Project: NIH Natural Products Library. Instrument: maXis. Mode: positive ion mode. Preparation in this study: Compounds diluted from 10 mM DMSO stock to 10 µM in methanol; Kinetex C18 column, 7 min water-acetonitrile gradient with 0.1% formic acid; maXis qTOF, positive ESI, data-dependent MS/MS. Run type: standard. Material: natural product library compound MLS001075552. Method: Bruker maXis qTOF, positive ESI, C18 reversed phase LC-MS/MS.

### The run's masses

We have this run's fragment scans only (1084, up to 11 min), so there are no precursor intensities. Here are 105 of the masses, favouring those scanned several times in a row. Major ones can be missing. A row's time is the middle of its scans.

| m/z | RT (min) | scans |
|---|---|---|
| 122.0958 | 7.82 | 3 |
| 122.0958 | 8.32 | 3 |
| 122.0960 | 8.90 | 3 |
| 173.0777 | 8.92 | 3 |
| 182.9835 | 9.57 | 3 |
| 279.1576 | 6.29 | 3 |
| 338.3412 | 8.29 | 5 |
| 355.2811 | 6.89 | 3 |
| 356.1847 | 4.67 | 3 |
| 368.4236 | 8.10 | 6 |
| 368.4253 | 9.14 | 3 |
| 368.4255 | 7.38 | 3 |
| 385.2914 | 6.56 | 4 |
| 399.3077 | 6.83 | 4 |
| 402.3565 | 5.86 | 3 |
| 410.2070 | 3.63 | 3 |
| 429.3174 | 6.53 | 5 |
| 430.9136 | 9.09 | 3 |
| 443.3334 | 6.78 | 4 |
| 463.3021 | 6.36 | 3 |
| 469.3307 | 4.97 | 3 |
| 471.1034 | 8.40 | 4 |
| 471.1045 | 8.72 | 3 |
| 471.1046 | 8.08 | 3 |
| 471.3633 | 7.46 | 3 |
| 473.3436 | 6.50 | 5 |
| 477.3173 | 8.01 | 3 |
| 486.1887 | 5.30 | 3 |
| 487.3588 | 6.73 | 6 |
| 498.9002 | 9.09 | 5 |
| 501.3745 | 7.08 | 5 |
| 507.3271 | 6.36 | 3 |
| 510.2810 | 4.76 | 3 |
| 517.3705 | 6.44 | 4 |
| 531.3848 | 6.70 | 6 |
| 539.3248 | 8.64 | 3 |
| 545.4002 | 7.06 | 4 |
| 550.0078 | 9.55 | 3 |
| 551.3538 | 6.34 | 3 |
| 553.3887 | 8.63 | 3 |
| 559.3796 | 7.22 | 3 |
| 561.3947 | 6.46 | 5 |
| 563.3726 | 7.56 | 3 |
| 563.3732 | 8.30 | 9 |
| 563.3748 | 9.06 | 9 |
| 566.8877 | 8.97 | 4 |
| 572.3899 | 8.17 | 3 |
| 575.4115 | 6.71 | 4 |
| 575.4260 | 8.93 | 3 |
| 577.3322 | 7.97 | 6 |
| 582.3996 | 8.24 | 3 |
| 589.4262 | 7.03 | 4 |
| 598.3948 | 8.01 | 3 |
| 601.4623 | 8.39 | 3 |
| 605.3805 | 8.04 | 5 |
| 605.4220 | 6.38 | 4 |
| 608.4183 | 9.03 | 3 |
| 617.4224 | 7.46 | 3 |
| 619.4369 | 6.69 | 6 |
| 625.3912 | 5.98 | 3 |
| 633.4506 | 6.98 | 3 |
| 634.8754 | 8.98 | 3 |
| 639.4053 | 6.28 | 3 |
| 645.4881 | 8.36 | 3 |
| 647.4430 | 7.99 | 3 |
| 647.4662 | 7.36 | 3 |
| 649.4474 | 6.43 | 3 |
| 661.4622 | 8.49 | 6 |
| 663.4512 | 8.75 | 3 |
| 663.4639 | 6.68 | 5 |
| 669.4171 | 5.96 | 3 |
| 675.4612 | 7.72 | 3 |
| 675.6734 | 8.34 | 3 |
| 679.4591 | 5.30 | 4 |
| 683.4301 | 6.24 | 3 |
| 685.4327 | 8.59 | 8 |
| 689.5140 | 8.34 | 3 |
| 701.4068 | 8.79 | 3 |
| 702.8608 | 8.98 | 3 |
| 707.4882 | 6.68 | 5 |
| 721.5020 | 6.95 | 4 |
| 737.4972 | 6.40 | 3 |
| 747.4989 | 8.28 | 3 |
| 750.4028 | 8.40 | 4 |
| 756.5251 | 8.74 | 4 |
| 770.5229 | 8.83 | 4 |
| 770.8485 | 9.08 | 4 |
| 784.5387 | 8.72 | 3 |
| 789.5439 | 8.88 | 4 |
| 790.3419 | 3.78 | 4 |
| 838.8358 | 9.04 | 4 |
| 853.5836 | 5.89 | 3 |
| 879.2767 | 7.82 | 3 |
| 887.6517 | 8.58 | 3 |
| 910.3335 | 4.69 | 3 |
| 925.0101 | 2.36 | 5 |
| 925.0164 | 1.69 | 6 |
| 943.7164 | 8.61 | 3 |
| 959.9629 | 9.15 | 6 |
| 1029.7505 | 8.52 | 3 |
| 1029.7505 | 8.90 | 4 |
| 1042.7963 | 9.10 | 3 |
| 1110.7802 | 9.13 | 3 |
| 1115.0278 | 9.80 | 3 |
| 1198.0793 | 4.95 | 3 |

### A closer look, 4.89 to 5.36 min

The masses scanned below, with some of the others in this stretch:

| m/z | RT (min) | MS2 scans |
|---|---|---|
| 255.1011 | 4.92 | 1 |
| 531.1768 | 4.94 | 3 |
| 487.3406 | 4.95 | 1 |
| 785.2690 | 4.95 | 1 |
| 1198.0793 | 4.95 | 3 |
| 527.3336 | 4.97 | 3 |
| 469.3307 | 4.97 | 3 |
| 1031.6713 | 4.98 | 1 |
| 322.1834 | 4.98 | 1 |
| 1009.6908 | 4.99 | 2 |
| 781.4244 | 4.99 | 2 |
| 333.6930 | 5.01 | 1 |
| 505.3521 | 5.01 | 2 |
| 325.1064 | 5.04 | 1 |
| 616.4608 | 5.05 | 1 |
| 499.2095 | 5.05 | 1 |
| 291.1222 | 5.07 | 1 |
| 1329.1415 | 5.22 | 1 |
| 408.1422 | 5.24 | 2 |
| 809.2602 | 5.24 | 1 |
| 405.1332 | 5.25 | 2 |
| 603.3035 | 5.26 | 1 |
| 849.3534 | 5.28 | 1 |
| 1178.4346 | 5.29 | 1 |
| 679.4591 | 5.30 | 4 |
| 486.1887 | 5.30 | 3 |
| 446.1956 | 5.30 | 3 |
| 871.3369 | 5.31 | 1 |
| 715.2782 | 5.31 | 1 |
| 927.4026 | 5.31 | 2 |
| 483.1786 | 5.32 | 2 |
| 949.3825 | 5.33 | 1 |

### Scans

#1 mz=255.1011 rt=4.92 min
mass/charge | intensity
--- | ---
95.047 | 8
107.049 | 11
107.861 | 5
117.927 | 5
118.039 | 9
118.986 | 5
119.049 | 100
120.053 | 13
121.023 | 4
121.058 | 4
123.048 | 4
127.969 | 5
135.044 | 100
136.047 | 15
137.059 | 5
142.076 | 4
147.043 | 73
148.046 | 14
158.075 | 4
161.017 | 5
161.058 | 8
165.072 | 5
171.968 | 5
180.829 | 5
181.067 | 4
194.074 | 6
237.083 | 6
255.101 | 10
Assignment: Ion formula C16H15O3+; adduct and structure open. Estimated probability 1.00.
Peak formulas, by exact mass:
255.101: precursor
181.067: C13H9O+ (C3H6O2 lost)
165.072: C13H9+ (C3H6O3 lost)
147.043: C9H7O2+
137.059: C8H9O2+
135.044: C8H7O2+
119.049: C8H7O+
107.049: C7H7O+

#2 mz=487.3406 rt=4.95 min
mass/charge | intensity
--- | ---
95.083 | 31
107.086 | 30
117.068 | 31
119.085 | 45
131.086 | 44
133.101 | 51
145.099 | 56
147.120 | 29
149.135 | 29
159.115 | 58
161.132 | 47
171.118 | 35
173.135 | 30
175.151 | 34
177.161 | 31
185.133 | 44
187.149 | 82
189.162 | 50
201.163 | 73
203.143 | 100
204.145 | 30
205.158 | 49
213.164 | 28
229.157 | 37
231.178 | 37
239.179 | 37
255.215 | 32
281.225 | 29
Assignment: Ion formula C30H47O5+; adduct and structure open. Estimated probability 0.97.
Peak formulas, by exact mass:
281.225: C21H29+
239.179: C18H23+
229.157: C16H21O+
213.164: C16H21+
205.158: C14H21O+
203.143: C14H19O+
201.163: C15H21+
189.162: C14H21+
187.149: C14H19+
185.133: C14H17+
173.135: C13H17+
171.118: C13H15+
161.132: C12H17+
159.115: C12H15+
149.135: C11H17+
133.101: C10H13+
131.086: C10H11+
119.085: C9H11+
117.068: C9H9+
107.086: C8H11+

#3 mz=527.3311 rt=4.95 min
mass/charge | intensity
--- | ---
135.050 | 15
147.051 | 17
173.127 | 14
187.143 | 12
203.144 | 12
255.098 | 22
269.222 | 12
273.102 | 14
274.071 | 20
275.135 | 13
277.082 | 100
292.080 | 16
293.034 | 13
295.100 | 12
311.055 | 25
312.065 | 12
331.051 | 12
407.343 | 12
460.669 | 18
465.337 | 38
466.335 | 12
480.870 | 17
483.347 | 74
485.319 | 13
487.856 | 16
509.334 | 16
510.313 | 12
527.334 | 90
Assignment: Best ion formula, uncertain: C30H48NaO6+. A better scan would help confirm this.

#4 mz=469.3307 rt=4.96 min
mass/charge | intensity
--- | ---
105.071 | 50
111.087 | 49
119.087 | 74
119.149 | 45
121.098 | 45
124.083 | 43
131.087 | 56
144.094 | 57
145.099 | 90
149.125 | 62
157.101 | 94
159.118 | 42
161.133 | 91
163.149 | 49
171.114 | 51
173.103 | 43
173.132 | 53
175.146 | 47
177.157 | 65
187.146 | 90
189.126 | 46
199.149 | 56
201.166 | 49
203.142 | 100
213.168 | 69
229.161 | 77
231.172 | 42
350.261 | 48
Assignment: Best ion formula, uncertain: C30H45O4+. Estimated probability 0.87.
Peak formulas, by exact mass:
231.172: C16H23O+
229.161: C16H21O+
203.142: C14H19O+
201.166: C15H21+
199.149: C15H19+
189.126: C13H17O+
173.132: C13H17+
163.149: C12H19+
161.133: C12H17+
159.118: C12H15+
157.101: C12H13+
131.087: C10H11+
119.087: C9H11+
105.071: C8H9+

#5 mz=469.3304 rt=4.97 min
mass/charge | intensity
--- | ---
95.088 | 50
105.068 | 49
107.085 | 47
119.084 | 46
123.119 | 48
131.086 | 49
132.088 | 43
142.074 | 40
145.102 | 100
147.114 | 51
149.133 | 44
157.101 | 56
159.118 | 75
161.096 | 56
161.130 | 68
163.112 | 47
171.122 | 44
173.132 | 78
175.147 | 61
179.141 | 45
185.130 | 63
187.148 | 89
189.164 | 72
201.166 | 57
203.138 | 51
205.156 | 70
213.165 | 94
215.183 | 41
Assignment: Likely formula C30H44O4 ([M+H]+, ion C30H45O4+). Estimated probability 0.71.
Peak formulas, by exact mass:
213.165: C16H21+
201.166: C15H21+
189.164: C14H21+
187.148: C14H19+
175.147: C13H19+
173.132: C13H17+
163.112: C11H15O+
161.096: C11H13O+
159.118: C12H15+
157.101: C12H13+
149.133: C11H17+
145.102: C11H13+
131.086: C10H11+
107.085: C8H11+

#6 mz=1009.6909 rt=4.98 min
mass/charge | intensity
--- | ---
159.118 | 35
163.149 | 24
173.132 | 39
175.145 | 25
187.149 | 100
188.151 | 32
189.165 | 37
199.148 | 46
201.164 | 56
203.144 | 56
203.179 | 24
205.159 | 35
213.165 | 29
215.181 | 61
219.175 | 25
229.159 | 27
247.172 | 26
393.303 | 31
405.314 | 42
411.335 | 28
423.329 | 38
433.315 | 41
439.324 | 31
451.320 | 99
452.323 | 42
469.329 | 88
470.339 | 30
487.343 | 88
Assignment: Best ion formula, uncertain: C60H97O12+. Another ion of the same compound would help confirm this. Estimated probability 0.80.
Peak formulas, by exact mass:
469.329: C30H45O4+
451.320: C30H43O3+
405.314: C29H41O+
393.303: C24H41O4+
247.172: C16H23O2+
229.159: C16H21O+
219.175: C15H23O+
215.181: C16H23+
213.165: C16H21+
205.159: C14H21O+
203.179: C15H23+
203.144: C14H19O+
201.164: C15H21+
199.148: C15H19+
189.165: C14H21+
187.149: C14H19+
173.132: C13H17+
163.149: C12H19+
159.118: C12H15+

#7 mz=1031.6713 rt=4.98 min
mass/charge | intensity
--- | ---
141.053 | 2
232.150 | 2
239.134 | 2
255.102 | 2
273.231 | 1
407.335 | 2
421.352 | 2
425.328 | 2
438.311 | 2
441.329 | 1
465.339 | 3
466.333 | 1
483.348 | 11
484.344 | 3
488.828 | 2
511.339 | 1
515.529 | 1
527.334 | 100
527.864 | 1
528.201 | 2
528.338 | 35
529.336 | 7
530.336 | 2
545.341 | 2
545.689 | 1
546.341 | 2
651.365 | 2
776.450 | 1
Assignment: Best ion formula, uncertain: C60H96NaO12+. Some main peaks are unassigned, so the spectrum may be mixed.

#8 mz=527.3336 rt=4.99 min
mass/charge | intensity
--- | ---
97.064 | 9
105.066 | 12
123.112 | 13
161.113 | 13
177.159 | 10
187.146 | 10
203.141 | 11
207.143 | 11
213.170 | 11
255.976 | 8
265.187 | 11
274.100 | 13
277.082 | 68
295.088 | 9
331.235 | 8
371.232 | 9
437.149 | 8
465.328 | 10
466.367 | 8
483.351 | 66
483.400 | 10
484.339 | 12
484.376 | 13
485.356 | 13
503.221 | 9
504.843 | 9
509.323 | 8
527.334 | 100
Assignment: Best ion formula, uncertain: C30H48NaO6+.

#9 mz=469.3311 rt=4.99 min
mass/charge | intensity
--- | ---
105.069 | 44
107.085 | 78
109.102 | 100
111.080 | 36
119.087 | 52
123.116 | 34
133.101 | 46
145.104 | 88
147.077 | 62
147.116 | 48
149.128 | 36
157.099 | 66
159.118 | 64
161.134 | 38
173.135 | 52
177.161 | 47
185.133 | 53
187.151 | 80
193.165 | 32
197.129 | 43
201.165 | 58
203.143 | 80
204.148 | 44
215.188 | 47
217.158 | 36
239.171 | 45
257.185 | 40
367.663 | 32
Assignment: Ion formula C30H45O4+; adduct and structure open. Some main peaks are unassigned, so the spectrum may be mixed.

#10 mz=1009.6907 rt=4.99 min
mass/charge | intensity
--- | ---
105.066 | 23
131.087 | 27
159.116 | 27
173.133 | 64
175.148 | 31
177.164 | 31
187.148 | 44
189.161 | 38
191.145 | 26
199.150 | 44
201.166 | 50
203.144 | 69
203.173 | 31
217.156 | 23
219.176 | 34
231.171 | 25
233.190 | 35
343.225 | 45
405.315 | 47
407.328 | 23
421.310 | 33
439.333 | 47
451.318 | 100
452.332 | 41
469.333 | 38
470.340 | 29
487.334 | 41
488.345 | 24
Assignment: Best ion formula, uncertain: C60H97O12+. Another ion of the same compound would help confirm this. Estimated probability 0.80.
Peak formulas, by exact mass:
451.318: C30H43O3+
439.333: C33H43+
421.310: C29H41O2+
407.328: C29H43O+
405.315: C29H41O+
343.225: C22H31O3+
233.190: C16H25O+
219.176: C15H23O+
203.144: C14H19O+
201.166: C15H21+
199.150: C15H19+
191.145: C13H19O+
187.148: C14H19+
177.164: C13H21+
175.148: C13H19+
173.133: C13H17+
159.116: C12H15+
131.087: C10H11+

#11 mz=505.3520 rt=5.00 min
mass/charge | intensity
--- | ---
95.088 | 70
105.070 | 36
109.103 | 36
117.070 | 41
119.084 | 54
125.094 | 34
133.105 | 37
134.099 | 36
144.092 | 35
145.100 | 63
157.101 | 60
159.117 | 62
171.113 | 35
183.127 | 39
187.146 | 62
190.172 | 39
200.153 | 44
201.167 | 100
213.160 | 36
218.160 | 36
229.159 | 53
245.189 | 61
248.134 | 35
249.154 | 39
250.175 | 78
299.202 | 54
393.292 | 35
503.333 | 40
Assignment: Best ion formula, uncertain: C30H49O6+. Some main peaks are unassigned, so the spectrum may be mixed.

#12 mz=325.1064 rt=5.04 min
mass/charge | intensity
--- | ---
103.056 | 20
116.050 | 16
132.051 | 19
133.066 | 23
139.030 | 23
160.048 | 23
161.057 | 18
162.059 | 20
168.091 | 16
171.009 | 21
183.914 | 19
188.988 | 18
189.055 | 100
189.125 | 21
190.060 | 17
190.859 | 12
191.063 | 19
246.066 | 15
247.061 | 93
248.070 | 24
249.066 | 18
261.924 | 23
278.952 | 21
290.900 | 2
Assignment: Likely formula C19H16O5 ([M+H]+, ion C19H17O5+). Some main peaks are unassigned, so the spectrum may be mixed.

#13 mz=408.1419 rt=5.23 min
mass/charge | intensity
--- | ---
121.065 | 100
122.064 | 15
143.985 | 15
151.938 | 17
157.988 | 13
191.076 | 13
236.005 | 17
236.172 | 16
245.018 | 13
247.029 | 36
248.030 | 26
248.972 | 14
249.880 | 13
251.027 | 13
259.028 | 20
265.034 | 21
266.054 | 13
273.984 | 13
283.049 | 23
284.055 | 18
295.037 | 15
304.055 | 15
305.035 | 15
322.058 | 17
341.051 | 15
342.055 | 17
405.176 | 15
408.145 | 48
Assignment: Best ion formula, uncertain: C21H23NNaO6+. Another ion of the same compound would help confirm this.

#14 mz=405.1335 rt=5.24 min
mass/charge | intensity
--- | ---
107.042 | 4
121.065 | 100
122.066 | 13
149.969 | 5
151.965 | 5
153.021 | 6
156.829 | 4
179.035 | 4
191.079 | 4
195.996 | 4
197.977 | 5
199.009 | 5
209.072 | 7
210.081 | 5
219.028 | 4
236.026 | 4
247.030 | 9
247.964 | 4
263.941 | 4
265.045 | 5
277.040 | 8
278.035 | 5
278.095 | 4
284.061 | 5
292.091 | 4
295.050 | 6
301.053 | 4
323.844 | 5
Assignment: Best ion formula, uncertain: C24H21O6+. Another ion of the same compound would help confirm this. Estimated probability 0.52.
Peak formulas, by exact mass:
179.035: C9H7O4+
153.021: C7H5O4+
121.065: C8H9O+

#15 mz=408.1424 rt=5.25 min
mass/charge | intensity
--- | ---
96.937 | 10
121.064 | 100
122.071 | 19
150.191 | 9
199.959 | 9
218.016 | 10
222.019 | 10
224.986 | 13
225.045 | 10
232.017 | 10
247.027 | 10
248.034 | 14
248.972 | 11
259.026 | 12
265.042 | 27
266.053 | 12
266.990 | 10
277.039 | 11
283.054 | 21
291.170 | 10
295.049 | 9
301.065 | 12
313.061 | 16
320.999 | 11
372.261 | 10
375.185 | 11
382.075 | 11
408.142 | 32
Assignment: Likely formula C21H23NO6 ([M+Na]+, ion C21H23NNaO6+). Another ion of the same compound would help confirm this. Estimated probability 0.71.
Peak formulas, by exact mass:
408.142: precursor
301.065: C14H14NaO6+
259.026: C13H7O6+
248.034: C13H7NNaO3+
247.027: C12H7O6+

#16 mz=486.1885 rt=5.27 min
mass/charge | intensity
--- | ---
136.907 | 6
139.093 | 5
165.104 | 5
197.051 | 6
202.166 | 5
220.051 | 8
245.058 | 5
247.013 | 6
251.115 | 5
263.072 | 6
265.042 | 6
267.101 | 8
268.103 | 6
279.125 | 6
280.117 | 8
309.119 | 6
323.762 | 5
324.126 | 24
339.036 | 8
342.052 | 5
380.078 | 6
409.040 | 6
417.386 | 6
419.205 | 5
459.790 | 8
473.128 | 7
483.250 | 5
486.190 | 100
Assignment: Ion formula C27H29NNaO6+; adduct and structure open. Another ion of the same compound would help confirm this.

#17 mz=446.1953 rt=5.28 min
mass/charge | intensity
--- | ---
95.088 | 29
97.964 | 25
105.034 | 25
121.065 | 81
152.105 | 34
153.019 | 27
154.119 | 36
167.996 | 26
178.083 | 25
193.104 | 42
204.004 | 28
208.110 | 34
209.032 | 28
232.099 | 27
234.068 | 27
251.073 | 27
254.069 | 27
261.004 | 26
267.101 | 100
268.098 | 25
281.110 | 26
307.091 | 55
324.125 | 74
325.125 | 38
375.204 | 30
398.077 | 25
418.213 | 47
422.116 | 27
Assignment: Ion formula C27H28NO5+; adduct and structure open. A better scan would help confirm this. Estimated probability 0.93.
Peak formulas, by exact mass:
325.125: C23H17O2+
324.125: C19H18NO4+
268.098: C16H14NO3+
267.101: C17H15O3+
251.073: C16H11O3+
232.099: C13H14NO3+
193.104: C15H13+
153.019: C7H5O4+
121.065: C8H9O+
105.034: C7H5O+

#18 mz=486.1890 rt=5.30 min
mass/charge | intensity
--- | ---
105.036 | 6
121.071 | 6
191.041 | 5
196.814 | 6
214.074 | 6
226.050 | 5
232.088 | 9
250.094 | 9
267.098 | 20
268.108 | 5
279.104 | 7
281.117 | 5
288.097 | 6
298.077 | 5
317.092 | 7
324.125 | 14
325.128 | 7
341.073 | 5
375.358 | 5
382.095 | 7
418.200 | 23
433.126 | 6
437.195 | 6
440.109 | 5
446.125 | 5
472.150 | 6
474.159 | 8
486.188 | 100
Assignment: Best ion formula, uncertain: C27H29NNaO6+. Another ion of the same compound would help confirm this. Estimated probability 0.68.
Peak formulas, by exact mass:
486.188: precursor
437.195: C26H29O6+ (CNNa lost)
279.104: C18H15O3+
267.098: C15H16NaO3+
105.036: C7H5O+

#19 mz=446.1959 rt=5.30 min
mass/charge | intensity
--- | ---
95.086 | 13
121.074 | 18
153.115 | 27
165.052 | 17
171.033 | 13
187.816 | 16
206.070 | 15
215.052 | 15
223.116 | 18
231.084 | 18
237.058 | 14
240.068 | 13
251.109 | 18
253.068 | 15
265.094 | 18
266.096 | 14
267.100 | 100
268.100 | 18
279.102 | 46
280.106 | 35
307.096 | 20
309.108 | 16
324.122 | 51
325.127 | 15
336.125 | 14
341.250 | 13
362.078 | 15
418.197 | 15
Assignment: Ion formula C27H28NO5+; adduct and structure open. Estimated probability 0.95.
Peak formulas, by exact mass:
336.125: C20H18NO4+
324.122: C19H18NO4+
307.096: C19H15O4+
279.102: C18H15O3+
268.100: C16H14NO3+
267.100: C17H15O3+
266.096: C20H12N+
251.109: C17H15O2+
240.068: C14H10NO3+
231.084: C17H11O+
95.086: C7H11+

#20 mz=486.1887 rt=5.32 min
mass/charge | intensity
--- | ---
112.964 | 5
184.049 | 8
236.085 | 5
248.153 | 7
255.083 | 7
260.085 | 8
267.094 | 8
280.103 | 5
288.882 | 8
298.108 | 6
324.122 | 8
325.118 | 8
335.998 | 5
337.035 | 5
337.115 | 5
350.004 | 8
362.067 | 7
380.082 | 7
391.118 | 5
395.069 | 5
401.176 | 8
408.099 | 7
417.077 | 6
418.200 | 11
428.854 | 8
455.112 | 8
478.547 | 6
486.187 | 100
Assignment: Best ion formula, uncertain: C27H29NNaO6+. Another ion of the same compound would help confirm this.

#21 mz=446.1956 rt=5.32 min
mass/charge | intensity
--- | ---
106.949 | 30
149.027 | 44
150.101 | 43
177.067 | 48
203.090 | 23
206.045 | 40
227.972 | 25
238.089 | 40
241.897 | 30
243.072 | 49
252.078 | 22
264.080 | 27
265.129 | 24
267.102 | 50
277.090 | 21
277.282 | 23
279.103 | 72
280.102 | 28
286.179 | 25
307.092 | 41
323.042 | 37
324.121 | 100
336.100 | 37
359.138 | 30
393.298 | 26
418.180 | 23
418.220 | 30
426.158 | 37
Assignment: Ion formula C27H28NO5+; adduct and structure open. A better scan would help confirm this.

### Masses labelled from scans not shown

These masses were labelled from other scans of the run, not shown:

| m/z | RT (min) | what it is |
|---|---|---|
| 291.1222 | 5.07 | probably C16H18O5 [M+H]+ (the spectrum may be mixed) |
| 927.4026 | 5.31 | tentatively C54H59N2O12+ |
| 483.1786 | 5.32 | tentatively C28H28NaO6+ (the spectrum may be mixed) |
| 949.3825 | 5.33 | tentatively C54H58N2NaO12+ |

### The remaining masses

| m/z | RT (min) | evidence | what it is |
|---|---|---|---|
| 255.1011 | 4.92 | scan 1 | C16H15O3+ |
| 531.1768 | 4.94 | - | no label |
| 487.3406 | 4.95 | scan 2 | C30H47O5+ |
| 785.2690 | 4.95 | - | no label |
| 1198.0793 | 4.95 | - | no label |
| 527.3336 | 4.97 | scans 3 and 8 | tentatively C30H48NaO6+ |
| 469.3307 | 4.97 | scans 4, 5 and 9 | probably C30H44O4 [M+H]+ |
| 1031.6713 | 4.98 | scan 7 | tentatively C60H96NaO12+ (the spectrum may be mixed) |
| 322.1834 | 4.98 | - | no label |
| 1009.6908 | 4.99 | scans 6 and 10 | tentatively C60H97O12+ |
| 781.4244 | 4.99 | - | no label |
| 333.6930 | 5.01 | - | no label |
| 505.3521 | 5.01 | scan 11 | tentatively C30H49O6+ (the spectrum may be mixed) |
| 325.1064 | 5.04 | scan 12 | probably C19H16O5 [M+H]+ (the spectrum may be mixed) |
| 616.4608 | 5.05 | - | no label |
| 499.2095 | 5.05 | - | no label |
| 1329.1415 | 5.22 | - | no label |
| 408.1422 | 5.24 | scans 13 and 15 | probably C21H23NO6 [M+Na]+ |
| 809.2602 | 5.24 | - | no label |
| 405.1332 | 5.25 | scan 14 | tentatively C24H21O6+ |
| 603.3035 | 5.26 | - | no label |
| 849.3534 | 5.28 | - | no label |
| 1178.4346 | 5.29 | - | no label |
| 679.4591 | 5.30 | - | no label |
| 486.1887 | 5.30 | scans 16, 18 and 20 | probably C27H29NNaO6+ |
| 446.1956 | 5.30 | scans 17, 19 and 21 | probably C27H28NO5+ |
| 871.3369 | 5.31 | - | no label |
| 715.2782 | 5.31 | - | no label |